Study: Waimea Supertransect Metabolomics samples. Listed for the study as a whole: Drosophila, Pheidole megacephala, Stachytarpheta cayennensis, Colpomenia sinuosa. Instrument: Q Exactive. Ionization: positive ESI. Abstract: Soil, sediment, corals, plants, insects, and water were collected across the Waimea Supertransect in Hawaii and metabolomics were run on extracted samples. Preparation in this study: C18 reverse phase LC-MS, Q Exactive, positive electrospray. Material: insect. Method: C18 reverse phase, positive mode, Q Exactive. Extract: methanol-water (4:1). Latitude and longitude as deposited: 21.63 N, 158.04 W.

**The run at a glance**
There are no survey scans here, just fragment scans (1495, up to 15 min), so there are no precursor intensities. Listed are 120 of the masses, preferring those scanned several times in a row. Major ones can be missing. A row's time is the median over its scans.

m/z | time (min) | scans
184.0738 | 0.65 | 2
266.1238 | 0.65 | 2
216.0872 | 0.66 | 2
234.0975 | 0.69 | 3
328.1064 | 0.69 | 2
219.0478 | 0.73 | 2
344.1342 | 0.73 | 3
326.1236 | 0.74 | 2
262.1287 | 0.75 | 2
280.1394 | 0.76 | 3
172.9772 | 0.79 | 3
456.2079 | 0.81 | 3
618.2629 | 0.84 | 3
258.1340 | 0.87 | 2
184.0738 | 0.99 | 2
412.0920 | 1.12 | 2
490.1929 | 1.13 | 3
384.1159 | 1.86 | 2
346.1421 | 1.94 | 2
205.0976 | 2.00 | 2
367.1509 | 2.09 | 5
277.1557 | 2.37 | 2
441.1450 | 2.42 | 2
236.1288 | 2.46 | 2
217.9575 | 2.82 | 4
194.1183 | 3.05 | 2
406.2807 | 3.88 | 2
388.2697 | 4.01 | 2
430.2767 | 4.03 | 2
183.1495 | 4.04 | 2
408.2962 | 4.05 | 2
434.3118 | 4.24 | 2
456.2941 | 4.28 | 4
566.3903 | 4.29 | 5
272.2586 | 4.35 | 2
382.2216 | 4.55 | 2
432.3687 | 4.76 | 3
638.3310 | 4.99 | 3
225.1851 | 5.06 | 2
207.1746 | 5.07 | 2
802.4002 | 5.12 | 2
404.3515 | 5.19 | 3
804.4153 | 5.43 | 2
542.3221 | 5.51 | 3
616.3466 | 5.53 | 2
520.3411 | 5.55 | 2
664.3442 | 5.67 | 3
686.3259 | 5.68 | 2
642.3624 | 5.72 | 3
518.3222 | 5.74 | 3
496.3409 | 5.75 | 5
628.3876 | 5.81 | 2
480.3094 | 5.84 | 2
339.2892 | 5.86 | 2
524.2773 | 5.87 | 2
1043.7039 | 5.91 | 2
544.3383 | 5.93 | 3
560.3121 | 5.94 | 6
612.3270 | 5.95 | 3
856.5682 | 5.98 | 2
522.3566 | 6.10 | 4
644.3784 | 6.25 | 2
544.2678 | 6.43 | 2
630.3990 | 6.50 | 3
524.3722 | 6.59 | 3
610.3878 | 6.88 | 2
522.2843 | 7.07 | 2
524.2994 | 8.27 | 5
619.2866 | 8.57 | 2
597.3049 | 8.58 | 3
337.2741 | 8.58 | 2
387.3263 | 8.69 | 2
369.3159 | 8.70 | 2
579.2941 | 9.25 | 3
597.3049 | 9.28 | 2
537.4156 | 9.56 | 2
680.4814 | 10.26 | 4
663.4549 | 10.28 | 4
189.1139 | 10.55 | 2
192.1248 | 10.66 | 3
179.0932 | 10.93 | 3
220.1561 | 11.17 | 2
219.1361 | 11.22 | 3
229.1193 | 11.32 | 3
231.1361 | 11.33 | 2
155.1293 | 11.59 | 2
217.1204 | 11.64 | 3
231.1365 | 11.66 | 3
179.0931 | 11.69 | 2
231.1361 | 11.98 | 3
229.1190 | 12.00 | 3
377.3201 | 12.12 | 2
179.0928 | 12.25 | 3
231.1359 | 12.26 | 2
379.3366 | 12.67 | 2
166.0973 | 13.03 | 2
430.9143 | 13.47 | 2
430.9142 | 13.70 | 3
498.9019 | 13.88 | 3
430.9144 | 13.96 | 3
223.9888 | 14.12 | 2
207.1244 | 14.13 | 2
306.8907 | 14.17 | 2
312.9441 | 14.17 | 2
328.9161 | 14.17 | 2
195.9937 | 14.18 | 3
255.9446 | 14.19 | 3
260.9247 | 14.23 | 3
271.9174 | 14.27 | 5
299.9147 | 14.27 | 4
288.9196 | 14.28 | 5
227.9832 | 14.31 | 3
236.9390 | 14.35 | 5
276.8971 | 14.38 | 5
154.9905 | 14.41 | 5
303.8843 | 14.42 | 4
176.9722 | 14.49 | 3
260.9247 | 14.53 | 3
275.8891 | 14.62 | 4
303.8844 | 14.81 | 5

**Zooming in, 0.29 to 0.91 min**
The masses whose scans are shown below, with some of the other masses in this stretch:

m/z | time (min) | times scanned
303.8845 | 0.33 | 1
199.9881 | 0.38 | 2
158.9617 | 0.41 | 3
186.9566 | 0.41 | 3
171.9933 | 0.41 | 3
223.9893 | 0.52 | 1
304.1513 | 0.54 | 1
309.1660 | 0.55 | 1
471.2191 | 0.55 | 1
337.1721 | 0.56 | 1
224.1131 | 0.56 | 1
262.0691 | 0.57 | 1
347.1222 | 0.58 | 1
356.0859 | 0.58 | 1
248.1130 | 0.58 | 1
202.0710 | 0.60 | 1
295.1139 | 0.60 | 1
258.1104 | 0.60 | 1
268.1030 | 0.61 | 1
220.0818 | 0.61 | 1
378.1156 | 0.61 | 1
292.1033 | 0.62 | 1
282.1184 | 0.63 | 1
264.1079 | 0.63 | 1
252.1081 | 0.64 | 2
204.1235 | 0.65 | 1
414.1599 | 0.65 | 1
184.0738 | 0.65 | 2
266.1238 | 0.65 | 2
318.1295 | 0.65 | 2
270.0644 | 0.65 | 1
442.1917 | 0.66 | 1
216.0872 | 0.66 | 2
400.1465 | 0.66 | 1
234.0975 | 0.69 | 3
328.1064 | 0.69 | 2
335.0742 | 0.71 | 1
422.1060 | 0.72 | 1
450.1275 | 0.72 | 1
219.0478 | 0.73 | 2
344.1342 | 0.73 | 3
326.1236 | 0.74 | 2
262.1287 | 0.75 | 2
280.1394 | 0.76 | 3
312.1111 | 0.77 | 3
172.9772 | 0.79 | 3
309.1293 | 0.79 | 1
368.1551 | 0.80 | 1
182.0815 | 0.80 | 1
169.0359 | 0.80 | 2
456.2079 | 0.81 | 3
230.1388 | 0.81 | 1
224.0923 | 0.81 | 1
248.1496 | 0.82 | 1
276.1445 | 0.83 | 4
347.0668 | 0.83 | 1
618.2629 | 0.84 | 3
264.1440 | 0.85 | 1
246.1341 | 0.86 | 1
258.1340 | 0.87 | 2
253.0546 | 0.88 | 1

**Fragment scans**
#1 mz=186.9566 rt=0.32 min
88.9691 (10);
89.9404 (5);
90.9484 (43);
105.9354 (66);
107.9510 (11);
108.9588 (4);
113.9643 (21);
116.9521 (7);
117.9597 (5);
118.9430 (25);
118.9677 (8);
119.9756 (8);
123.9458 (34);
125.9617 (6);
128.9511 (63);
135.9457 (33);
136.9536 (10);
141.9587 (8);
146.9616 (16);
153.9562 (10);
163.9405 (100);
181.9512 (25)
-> Reads as inorganic or metal-containing ion. Estimated probability 0.80.

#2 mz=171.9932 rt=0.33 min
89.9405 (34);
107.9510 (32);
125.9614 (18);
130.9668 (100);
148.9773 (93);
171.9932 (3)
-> Reads as inorganic or metal-containing ion. Estimated probability 0.80.

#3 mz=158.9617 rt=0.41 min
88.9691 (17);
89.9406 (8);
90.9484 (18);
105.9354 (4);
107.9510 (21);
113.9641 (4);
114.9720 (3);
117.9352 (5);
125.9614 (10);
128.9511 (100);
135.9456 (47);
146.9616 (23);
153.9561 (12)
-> Reads as salt cluster ion. Estimated probability 0.80.

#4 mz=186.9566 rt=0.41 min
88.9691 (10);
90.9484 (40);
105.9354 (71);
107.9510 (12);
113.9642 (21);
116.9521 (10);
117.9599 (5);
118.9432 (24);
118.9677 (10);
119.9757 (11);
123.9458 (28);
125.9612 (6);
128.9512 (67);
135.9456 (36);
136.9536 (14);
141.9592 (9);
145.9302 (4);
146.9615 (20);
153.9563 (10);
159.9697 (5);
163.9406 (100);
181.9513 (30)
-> Reads as inorganic or metal-containing ion. Estimated probability 0.80.

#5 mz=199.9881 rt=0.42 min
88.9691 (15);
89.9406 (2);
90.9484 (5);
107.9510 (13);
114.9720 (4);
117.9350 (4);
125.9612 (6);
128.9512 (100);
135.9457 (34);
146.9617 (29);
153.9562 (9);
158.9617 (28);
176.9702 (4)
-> Reads as inorganic or metal-containing ion. Estimated probability 0.80.

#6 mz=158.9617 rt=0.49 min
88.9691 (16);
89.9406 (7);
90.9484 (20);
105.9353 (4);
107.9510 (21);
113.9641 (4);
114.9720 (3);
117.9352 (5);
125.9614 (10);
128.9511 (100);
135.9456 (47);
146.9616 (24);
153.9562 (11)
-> Reads as salt cluster ion. Estimated probability 0.80.

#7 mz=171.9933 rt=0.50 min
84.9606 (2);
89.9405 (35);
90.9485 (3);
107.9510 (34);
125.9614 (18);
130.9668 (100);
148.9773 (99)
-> Reads as inorganic or metal-containing ion. Estimated probability 0.80.

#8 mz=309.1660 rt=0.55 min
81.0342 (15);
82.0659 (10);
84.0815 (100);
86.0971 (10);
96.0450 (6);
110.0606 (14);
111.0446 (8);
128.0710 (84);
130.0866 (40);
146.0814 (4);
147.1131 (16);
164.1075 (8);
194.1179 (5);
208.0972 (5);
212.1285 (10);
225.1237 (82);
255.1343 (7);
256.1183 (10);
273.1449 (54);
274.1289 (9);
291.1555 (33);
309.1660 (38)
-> Putatively fructosyl-lysine (C12H24N2O7, [M+H]+): NC(CCCCNCC(=O)C(O)C(O)C(O)CO)C(=O)O.
Assigned peaks: 309.1660 = C12H25N2O7+ (precursor); 291.1555 = C12H23N2O6+ loss of H2O; 273.1449 = C12H21N2O5+ loss of 2 H2O; 256.1183 = C12H18NO5+ loss of 2 H2O + NH3; 255.1343 = C12H19N2O4+ loss of 3 H2O; 225.1237 = C11H17N2O3+; 212.1285 = C11H18NO3+; 194.1179 = C11H16NO2+; 164.1075 = C10H14NO+; 147.1131 = C6H15N2O2+ (piece *NCCCCC(N)C(=O)O); 146.0814 = C6H12NO3+ loss of C6H13NO4; 130.0866 = C6H12NO2+ (piece *CCCCC(N)C(=O)O); 128.0710 = C6H10NO2+ loss of C6H15NO5; 111.0446 = C6H7O2+; 110.0606 = C6H8NO+; 96.0450 = C5H6NO+; 86.0971 = C5H12N+; 84.0815 = C5H10N+; 82.0659 = C5H8N+; 81.0342 = C5H5O+

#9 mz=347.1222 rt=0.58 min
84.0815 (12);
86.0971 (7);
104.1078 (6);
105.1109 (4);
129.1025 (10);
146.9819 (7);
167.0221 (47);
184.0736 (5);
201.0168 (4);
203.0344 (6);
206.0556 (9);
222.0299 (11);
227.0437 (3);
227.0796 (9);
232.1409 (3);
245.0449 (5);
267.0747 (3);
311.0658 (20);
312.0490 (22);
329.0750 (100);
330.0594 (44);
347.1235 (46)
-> Appears at about the same time as scan 8, and together they fit one molecule, C12H24N2O7, as [M+H]+ there and [M+K]+ here. So this ion is probably C12H24KN2O7+.

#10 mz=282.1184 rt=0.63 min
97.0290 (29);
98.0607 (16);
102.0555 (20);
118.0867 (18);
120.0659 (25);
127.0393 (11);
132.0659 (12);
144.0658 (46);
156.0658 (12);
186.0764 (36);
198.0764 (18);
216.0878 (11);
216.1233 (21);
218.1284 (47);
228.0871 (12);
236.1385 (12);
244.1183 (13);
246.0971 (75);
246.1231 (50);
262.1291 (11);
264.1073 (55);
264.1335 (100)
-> Composition C10H20NO8+; not identified further.

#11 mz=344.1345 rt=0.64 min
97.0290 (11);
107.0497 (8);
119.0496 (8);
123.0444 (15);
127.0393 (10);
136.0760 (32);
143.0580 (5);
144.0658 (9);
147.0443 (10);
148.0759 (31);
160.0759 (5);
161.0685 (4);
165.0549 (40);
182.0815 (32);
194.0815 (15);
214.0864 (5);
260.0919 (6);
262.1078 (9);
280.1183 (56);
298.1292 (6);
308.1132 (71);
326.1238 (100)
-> Likely formula C15H21NO8 ([M+H]+, ion C15H22NO8+). Estimated probability 0.99.
Assigned peaks: 326.1238 = C15H20NO7+ loss of H2O; 308.1132 = C15H18NO6+ loss of 2 H2O; 298.1292 = C14H20NO6+ loss of CH2O2; 280.1183 = C14H18NO5+ loss of CH2O2 + H2O; 262.1078 = C14H16NO4+; 260.0919 = C14H14NO4+; 214.0864 = C13H12NO2+; 194.0815 = C10H12NO3+ loss of C5H10O5; 182.0815 = C9H12NO3+ loss of C6H10O5; 165.0549 = C9H9O3+ loss of C6H13NO5; 160.0759 = C10H10NO+ loss of C5H12O7; 148.0759 = C9H10NO+ loss of C6H12O7; 147.0443 = C9H7O2+ loss of C6H15NO6; 144.0658 = C6H10NO3+; 136.0760 = C8H10NO+; 127.0393 = C6H7O3+; 123.0444 = C7H7O2+; 119.0496 = C8H7O+; 107.0497 = C7H7O+; 97.0290 = C5H5O2+
Possible structures for C15H21NO8 [M+H]+ (probability): N-(1-deoxy-fructopyranos-1-yl)-tyrosine betaine, O=C(O)C(Cc1ccc(O)cc1)NCC1(O)OCC(O)C(O)C1O (18%); N-Fructosyl tyrosine, O=C(O)C(Cc1ccc(O)cc1)NCC1(O)OC(CO)C(O)C1O (17%); O=C(O)C(Cc1ccc(O)cc1)NCC(=O)C(O)C(O)C(O)CO (3%); something else (62%)

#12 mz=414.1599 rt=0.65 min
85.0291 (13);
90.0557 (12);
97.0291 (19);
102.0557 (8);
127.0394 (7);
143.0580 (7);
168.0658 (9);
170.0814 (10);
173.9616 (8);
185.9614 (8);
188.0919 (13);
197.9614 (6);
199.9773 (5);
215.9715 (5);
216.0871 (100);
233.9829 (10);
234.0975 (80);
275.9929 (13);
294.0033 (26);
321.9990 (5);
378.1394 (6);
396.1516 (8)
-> Losses from the precursor: C6H12O6 to 234.0975. By mass alone: 127.0394 C6H7O3+, 102.0557 C4H8NO2+, 97.0291 C5H5O2+, 90.0557 C3H8NO2+, 85.0291 C4H5O2+. Formula: undetermined. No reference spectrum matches.

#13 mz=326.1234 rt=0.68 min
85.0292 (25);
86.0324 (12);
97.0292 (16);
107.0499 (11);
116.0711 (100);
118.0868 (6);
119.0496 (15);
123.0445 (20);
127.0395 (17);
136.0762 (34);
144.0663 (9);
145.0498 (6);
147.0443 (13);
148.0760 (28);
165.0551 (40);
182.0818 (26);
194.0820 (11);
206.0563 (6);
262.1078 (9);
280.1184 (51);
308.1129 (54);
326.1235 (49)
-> Comes out with scan 11, and together they fit one molecule, C15H21NO8, as [M+H]+ there and [M+H-H2O]+ here. Tentatively N-Fructosyl tyrosine, O=C(O)C(Cc1ccc(O)cc1)NCC1(O)OC(CO)C(O)C1O or a related isomer (C15H21NO8, [M+H-H2O]+). Estimated probability 0.69.
Assigned peaks: 326.1235 = C15H20NO7+ (precursor); 280.1184 = C14H18NO5+ loss of CH2O2; 262.1078 = C14H16NO4+ loss of CH2O2 + H2O; 194.0820 = C10H12NO3+ loss of C5H8O4; 182.0818 = C9H12NO3+ loss of C6H8O4; 165.0551 = C9H9O3+ loss of C6H11NO4; 148.0760 = C9H10NO+ loss of C6H10O6; 147.0443 = C9H7O2+ loss of C6H13NO5; 145.0498 = C6H9O4+ loss of C9H11NO3; 144.0663 = C6H10NO3+ loss of C9H10O4; 136.0762 = C8H10NO+ loss of C7H10O6; 127.0395 = C6H7O3+ loss of C9H13NO4; 123.0445 = C7H7O2+; 119.0496 = C8H7O+; 118.0868 = C5H12NO2+; 116.0711 = C5H10NO2+; 107.0499 = C7H7O+; 97.0292 = C5H5O2+; 85.0292 = C4H5O2+
Possible structures for C15H21NO8 [M+H-H2O]+ (probability): N-Fructosyl tyrosine, O=C(O)C(Cc1ccc(O)cc1)NCC1(O)OC(CO)C(O)C1O (24%); N-(1-deoxy-fructopyranos-1-yl)-tyrosine betaine, O=C(O)C(Cc1ccc(O)cc1)NCC1(O)OCC(O)C(O)C1O (12%); O=C(O)C(Cc1ccc(O)cc1)NCC(=O)C(O)C(O)C(O)CO (8%); O=C(O)C(Cc1ccc(O)cc1)NC1(CO)OC(CO)C(O)C1O (7%); something else (49%)

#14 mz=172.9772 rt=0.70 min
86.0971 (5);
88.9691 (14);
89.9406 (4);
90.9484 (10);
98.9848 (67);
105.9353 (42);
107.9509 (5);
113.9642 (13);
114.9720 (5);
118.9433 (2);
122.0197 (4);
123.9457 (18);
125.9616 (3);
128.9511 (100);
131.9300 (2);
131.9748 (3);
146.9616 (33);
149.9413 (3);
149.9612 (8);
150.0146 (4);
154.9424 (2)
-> Reads as inorganic or metal-containing ion. Estimated probability 0.80.

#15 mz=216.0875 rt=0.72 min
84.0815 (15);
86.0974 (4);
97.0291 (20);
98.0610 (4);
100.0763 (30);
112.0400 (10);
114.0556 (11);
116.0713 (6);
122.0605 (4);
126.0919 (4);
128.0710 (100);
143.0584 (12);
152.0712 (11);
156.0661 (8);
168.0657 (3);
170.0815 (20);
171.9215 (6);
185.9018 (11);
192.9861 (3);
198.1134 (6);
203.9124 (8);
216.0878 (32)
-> Likely formula C9H13NO5 ([M+H]+, ion C9H14NO5+). Estimated probability 0.71. Likely class: Carboxylic acids and derivatives.
Assigned peaks: 216.0878 = C9H14NO5+ (precursor); 170.0815 = C8H12NO3+ loss of CH2O2; 156.0661 = C7H10NO3+ loss of C2H4O2; 152.0712 = C8H10NO2+ loss of CH2O2 + H2O; 128.0710 = C6H10NO2+ loss of C3H4O3; 126.0919 = C7H12NO+ loss of C2H2O4; 116.0713 = C5H10NO2+ loss of C4H4O3; 114.0556 = C5H8NO2+ loss of C4H6O3; 112.0400 = C5H6NO2+ loss of C4H8O3; 100.0763 = C5H10NO+ loss of C4H4O4; 98.0610 = C5H8NO+ loss of C4H6O4; 97.0291 = C5H5O2+ loss of C4H9NO3; 84.0815 = C5H10N+ loss of C4H4O5

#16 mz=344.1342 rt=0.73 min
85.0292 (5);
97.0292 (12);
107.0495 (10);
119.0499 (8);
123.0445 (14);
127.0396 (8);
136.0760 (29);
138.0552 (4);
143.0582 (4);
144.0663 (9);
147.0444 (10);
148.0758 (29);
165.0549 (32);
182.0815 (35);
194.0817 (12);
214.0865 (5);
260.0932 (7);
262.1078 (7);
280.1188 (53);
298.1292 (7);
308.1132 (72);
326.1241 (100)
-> Appears at about the same time as scan 13, and together they fit one molecule, C15H21NO8, as [M+H-H2O]+ there and [M+H]+ here. The ion is then C15H22NO8+.
Assigned peaks: 326.1241 = C15H20NO7+ loss of H2O; 308.1132 = C15H18NO6+ loss of 2 H2O; 298.1292 = C14H20NO6+ loss of CH2O2; 280.1188 = C14H18NO5+ loss of CH2O2 + H2O; 262.1078 = C14H16NO4+; 260.0932 = C14H14NO4+; 214.0865 = C13H12NO2+; 194.0817 = C10H12NO3+ loss of C5H10O5; 182.0815 = C9H12NO3+ loss of C6H10O5; 165.0549 = C9H9O3+ loss of C6H13NO5; 148.0758 = C9H10NO+ loss of C6H12O7; 147.0444 = C9H7O2+ loss of C6H15NO6; 144.0663 = C6H10NO3+; 138.0552 = C7H8NO2+; 136.0760 = C8H10NO+; 127.0396 = C6H7O3+; 123.0445 = C7H7O2+; 119.0499 = C8H7O+; 107.0495 = C7H7O+; 97.0292 = C5H5O2+; 85.0292 = C4H5O2+
Possible structures for C15H21NO8 [M+H]+ (probability): N-(1-deoxy-fructopyranos-1-yl)-tyrosine betaine, O=C(O)C(Cc1ccc(O)cc1)NCC1(O)OCC(O)C(O)C1O (18%); N-Fructosyl tyrosine, O=C(O)C(Cc1ccc(O)cc1)NCC1(O)OC(CO)C(O)C1O (17%); O=C(O)C(Cc1ccc(O)cc1)NCC(=O)C(O)C(O)C(O)CO (3%); something else (62%)

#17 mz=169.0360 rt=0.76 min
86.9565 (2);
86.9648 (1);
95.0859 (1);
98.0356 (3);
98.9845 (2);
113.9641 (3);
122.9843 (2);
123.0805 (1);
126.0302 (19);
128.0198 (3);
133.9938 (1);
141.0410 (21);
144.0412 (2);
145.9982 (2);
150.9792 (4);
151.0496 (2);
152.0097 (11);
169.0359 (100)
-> Best ion formula, uncertain: C5H5N4O3+. This spectrum alone may not be enough to confirm it. Estimated probability 0.70.
Assigned peaks: 169.0359 = C5H5N4O3+ (precursor); 141.0410 = C4H5N4O2+ loss of CO; 126.0302 = C4H4N3O2+ loss of HNCO; 98.0356 = C3H4N3O+ loss of C2HNO2
Possible structures for C5H4N4O3 [M+H]+ (probability): Uric acid, O=c1[nH]c(=O)c2[nH]c(O)nc2[nH]1 (54%); something else (46%)

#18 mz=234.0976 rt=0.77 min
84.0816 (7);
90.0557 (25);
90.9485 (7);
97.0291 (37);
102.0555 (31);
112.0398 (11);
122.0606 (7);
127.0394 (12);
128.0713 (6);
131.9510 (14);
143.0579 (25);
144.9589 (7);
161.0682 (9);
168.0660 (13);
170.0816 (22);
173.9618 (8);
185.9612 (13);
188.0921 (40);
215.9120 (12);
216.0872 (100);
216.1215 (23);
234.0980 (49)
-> Best ion formula, uncertain: C9H16NO6+. Estimated probability 0.81.
Assigned peaks: 234.0980 = C9H16NO6+ (precursor); 216.0872 = C9H14NO5+ loss of H2O; 188.0921 = C8H14NO4+ loss of CH2O2; 170.0816 = C8H12NO3+ loss of CH2O2 + H2O; 168.0660 = C8H10NO3+; 128.0713 = C6H10NO2+ loss of C3H6O4; 127.0394 = C6H7O3+ loss of C3H9NO3; 122.0606 = C7H8NO+; 112.0398 = C5H6NO2+ loss of C4H10O4; 102.0555 = C4H8NO2+ loss of C5H8O4; 97.0291 = C5H5O2+ loss of C4H11NO4; 90.0557 = C3H8NO2+ loss of C6H8O4; 84.0816 = C5H10N+ loss of C4H6O6
Possible structures for C9H17NO7 [M+H-H2O]+ (probability): CC(NC(C=O)C(O)C(O)C(O)CO)C(=O)O (30%); N-(1-Deoxy-1-fructosyl)alanine, CC(NCC1(O)OC(CO)C(O)C1O)C(=O)O (10%); N-(1-deoxy-fructopyranos-1-yl)-alanine betaine, CC(NCC1(O)OCC(O)C(O)C1O)C(=O)O (4%); something else (56%)

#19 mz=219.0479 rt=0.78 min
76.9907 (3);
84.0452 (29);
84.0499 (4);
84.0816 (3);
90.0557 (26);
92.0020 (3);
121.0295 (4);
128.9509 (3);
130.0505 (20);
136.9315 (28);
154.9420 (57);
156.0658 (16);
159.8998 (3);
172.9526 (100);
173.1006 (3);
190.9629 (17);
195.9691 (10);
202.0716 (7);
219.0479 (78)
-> Reads as inorganic or metal-containing ion. This scan alone may not settle the call. Estimated probability 0.78.

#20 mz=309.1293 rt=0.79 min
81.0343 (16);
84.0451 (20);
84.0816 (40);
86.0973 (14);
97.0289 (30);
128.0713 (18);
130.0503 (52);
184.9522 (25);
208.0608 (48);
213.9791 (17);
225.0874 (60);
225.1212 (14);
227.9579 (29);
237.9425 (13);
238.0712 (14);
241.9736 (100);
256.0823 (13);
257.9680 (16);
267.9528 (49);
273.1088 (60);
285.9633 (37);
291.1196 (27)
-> Best ion formula, uncertain: C11H21N2O8+. Estimated probability 0.90. Likely class: Carboxylic acids and derivatives. This scan alone may not settle the call.
Assigned peaks: 291.1196 = C11H19N2O7+ loss of H2O; 273.1088 = C11H17N2O6+ loss of 2 H2O; 256.0823 = C11H14NO6+ loss of 2 H2O + NH3; 238.0712 = C11H12NO5+; 225.0874 = C10H13N2O4+; 208.0608 = C10H10NO4+; 130.0503 = C5H8NO3+ loss of C6H13NO5; 128.0713 = C6H10NO2+ loss of C5H11NO6; 97.0289 = C5H5O2+; 86.0973 = C5H12N+; 84.0816 = C5H10N+; 84.0451 = C4H6NO+; 81.0343 = C5H5O+

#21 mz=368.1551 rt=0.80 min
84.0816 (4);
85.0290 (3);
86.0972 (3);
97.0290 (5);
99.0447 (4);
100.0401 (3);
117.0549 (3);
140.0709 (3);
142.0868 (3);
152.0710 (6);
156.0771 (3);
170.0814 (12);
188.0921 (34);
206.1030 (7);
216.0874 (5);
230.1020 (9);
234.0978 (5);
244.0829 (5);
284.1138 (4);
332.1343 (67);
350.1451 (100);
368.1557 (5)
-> Best ion formula, uncertain: C14H26NO10+. Estimated probability 0.56.
Assigned peaks: 368.1557 = C14H26NO10+ (precursor); 350.1451 = C14H24NO9+ loss of H2O; 332.1343 = C14H22NO8+ loss of 2 H2O; 234.0978 = C9H16NO6+ loss of C5H10O4; 216.0874 = C9H14NO5+ loss of C5H12O5; 206.1030 = C8H16NO5+ loss of C6H10O5; 188.0921 = C8H14NO4+ loss of C6H12O6; 170.0814 = C8H12NO3+ loss of C6H14O7; 152.0710 = C8H10NO2+; 97.0290 = C5H5O2+
Possible structures for C14H25NO10 [M+H]+ (probability): beta-Fucp-(1->6)-GlcNAc, CC(=O)NC1C(O)OC(COC2OC(C)C(O)C(O)C2O)C(O)C1O (14%); CC(=O)NC1C(O)C(O)C(CO)OC1(O)C1OC(C)C(O)C(O)C1O (3%); something else (83%)

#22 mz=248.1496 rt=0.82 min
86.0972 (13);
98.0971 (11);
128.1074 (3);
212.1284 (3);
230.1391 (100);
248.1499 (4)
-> A weak lead: CAR 4:0;O, C11H21NO5, [M+H]+. Estimated probability 0.68.
Assigned peaks: 248.1499 = C11H22NO5+ (precursor); 230.1391 = C11H20NO4+ loss of H2O; 98.0971 = C6H12N+ loss of C5H10O5; 86.0972 = C5H12N+ loss of C6H10O5

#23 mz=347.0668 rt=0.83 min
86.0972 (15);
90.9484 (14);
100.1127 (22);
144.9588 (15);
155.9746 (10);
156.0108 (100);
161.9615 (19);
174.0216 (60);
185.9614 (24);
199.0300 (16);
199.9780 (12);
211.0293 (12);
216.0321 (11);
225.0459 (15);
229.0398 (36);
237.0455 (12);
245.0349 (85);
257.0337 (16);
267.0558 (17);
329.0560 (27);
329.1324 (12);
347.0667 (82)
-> By mass alone: 100.1127 C6H14N+, 86.0972 C5H12N+. Formula candidates: C11H15N4O7S+, score 0.21. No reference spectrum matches.

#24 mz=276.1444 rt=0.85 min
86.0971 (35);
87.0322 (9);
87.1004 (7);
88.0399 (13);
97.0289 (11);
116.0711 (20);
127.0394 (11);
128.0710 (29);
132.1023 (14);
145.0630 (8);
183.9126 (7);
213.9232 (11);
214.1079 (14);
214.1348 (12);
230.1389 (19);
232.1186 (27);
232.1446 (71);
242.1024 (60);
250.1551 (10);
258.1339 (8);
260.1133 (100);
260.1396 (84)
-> Best ion formula, uncertain: C12H22NO6+. Estimated probability 0.80.
Assigned peaks: 260.1133 = C11H18NO6+ loss of CH4; 258.1339 = C12H20NO5+ loss of H2O; 232.1186 = C10H18NO5+ loss of C2H4O; 230.1389 = C11H20NO4+ loss of CH2O2; 214.1079 = C10H16NO4+ loss of C2H6O2; 132.1023 = C6H14NO2+ loss of C6H8O4; 128.0710 = C6H10NO2+ loss of C6H12O4; 127.0394 = C6H7O3+ loss of C6H15NO3; 116.0711 = C5H10NO2+ loss of C7H12O4; 97.0289 = C5H5O2+ loss of C7H17NO4; 88.0399 = C3H6NO2+ loss of C9H16O4; 86.0971 = C5H12N+ loss of C7H10O6

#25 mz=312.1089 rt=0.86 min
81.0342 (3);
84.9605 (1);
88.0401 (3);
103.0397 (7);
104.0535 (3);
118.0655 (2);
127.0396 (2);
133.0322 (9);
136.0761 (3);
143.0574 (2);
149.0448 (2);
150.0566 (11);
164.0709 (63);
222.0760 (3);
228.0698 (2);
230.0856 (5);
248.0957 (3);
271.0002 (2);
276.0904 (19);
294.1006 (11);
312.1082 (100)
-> Best ion formula, uncertain: C14H18NO7+. This scan alone may not settle the call. Estimated probability 0.73.
Assigned peaks: 312.1082 = C14H18NO7+ (precursor); 164.0709 = C9H10NO2+ loss of C5H8O5; 150.0566 = C8H8NO2+ loss of C6H10O5; 136.0761 = C8H10NO+ loss of C6H8O6; 103.0397 = C4H7O3+; 88.0401 = C3H6NO2+; 81.0342 = C5H5O+

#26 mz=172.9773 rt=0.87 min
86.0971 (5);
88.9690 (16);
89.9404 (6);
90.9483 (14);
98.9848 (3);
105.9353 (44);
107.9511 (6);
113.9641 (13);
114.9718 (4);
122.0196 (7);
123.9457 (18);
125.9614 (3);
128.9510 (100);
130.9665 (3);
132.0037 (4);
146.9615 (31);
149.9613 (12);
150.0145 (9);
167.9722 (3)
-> Reads as inorganic or metal-containing ion. Estimated probability 0.80.

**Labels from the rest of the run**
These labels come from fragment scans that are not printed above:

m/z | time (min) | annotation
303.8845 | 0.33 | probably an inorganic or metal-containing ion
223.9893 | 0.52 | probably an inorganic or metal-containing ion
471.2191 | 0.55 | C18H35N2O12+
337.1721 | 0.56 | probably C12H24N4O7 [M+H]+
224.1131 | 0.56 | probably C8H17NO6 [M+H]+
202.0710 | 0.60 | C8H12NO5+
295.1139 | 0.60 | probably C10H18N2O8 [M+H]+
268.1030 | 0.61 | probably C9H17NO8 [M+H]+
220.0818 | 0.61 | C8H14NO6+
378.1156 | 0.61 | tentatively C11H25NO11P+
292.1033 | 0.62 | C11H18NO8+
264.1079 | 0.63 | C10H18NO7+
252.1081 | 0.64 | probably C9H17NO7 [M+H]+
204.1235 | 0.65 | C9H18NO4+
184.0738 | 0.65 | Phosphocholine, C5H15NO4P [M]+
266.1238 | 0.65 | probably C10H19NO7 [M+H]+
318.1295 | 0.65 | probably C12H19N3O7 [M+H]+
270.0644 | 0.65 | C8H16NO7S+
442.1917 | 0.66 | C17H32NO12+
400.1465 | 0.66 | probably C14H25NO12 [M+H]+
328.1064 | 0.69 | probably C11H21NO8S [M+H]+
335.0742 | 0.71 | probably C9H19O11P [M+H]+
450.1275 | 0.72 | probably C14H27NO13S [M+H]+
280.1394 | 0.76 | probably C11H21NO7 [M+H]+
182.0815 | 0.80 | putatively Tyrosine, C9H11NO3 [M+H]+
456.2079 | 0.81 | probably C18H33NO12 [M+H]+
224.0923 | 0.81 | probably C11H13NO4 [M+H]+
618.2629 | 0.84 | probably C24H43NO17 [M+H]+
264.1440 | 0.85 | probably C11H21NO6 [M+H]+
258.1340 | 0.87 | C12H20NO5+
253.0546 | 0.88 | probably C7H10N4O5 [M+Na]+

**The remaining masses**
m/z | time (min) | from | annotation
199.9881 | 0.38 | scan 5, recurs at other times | probably an inorganic or metal-containing ion (perhaps background, or a peak's tail)
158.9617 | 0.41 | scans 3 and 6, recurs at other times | probably a salt cluster ion (perhaps background, or a peak's tail)
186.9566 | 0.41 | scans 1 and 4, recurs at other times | probably an inorganic or metal-containing ion (perhaps background, or a peak's tail)
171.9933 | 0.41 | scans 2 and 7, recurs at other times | probably an inorganic or metal-containing ion (perhaps background, or a peak's tail)
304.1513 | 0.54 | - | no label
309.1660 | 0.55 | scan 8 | putatively fructosyl-lysine, C12H24N2O7 [M+H]+
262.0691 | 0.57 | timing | probably [M+K]+ of the molecule that gives 224.1131 (C8H17NO6)
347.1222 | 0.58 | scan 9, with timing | probably [M+K]+ of the molecule that gives 309.1660 (putatively fructosyl-lysine)
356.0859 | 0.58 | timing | probably [M+K]+ of the molecule that gives 318.1295 (C12H19N3O7)
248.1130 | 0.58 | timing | probably [M+H-H2O]+ of the molecule that gives 266.1238 (C10H19NO7)
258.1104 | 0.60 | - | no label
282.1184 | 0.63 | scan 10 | probably C10H20NO8+
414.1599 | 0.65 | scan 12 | no label
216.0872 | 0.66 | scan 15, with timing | probably [M+H-2H2O]+ of the molecule that gives 252.1081 (C9H17NO7)
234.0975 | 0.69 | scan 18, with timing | probably [M+H-H2O]+ of the molecule that gives 252.1081 (C9H17NO7)
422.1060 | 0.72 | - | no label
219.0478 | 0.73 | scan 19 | probably an inorganic or metal-containing ion
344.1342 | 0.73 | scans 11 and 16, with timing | probably [M+H]+ of the molecule that gives 326.1236 (tentatively N-Fructosyl tyrosine or an isomer)
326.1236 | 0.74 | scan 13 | tentatively N-Fructosyl tyrosine or an isomer, C15H21NO8 [M+H-H2O]+
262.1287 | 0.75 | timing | probably [M+H-H2O]+ of the molecule that gives 280.1394 (C11H21NO7)
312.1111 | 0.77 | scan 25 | tentatively C14H18NO7+
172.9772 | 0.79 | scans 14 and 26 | probably an inorganic or metal-containing ion
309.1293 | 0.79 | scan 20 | tentatively C11H21N2O8+
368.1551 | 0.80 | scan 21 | tentatively C14H26NO10+
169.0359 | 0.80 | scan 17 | tentatively C5H5N4O3+
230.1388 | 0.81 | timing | probably [M+H-H2O]+ of the molecule that gives 248.1496 (tentatively CAR 4:0;O)
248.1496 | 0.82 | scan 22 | tentatively CAR 4:0;O, C11H21NO5 [M+H]+
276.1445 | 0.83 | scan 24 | tentatively C12H22NO6+
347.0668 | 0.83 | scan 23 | no label
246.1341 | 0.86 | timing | probably [M+H-H2O]+ of the molecule that gives 264.1440 (C11H21NO6)

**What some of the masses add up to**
- At 0.55 min, 2 masses probably come from one molecule, putatively fructosyl-lysine (C12H24N2O7): 309.1660 [M+H]+ and 347.1222 [M+K]+.
- At 0.56 min, 2 masses probably come from one molecule, C8H17NO6: 224.1131 [M+H]+ and 262.0691 [M+K]+.
- At 0.64 min, 3 masses probably come from one molecule, C9H17NO7: 252.1081 [M+H]+, 234.0975 [M+H-H2O]+ and 216.0872 [M+H-2H2O]+.
- At 0.65 min, 2 masses probably come from one molecule, C10H19NO7: 266.1238 [M+H]+ and 248.1130 [M+H-H2O]+.
- At 0.65 min, 2 masses probably come from one molecule, C12H19N3O7: 318.1295 [M+H]+ and 356.0859 [M+K]+.
- At 0.74 min, 2 masses probably come from one molecule, tentatively N-Fructosyl tyrosine or an isomer (C15H21NO8): 326.1236 [M+H-H2O]+ and 344.1342 [M+H]+.
- At 0.76 min, 2 masses probably come from one molecule, C11H21NO7: 280.1394 [M+H]+ and 262.1287 [M+H-H2O]+.
- At 0.82 min, 2 masses probably come from one molecule, tentatively CAR 4:0;O (C11H21NO5): 248.1496 [M+H]+ and 230.1388 [M+H-H2O]+.
- At 0.85 min, 2 masses probably come from one molecule, C11H21NO6: 264.1440 [M+H]+ and 246.1341 [M+H-H2O]+.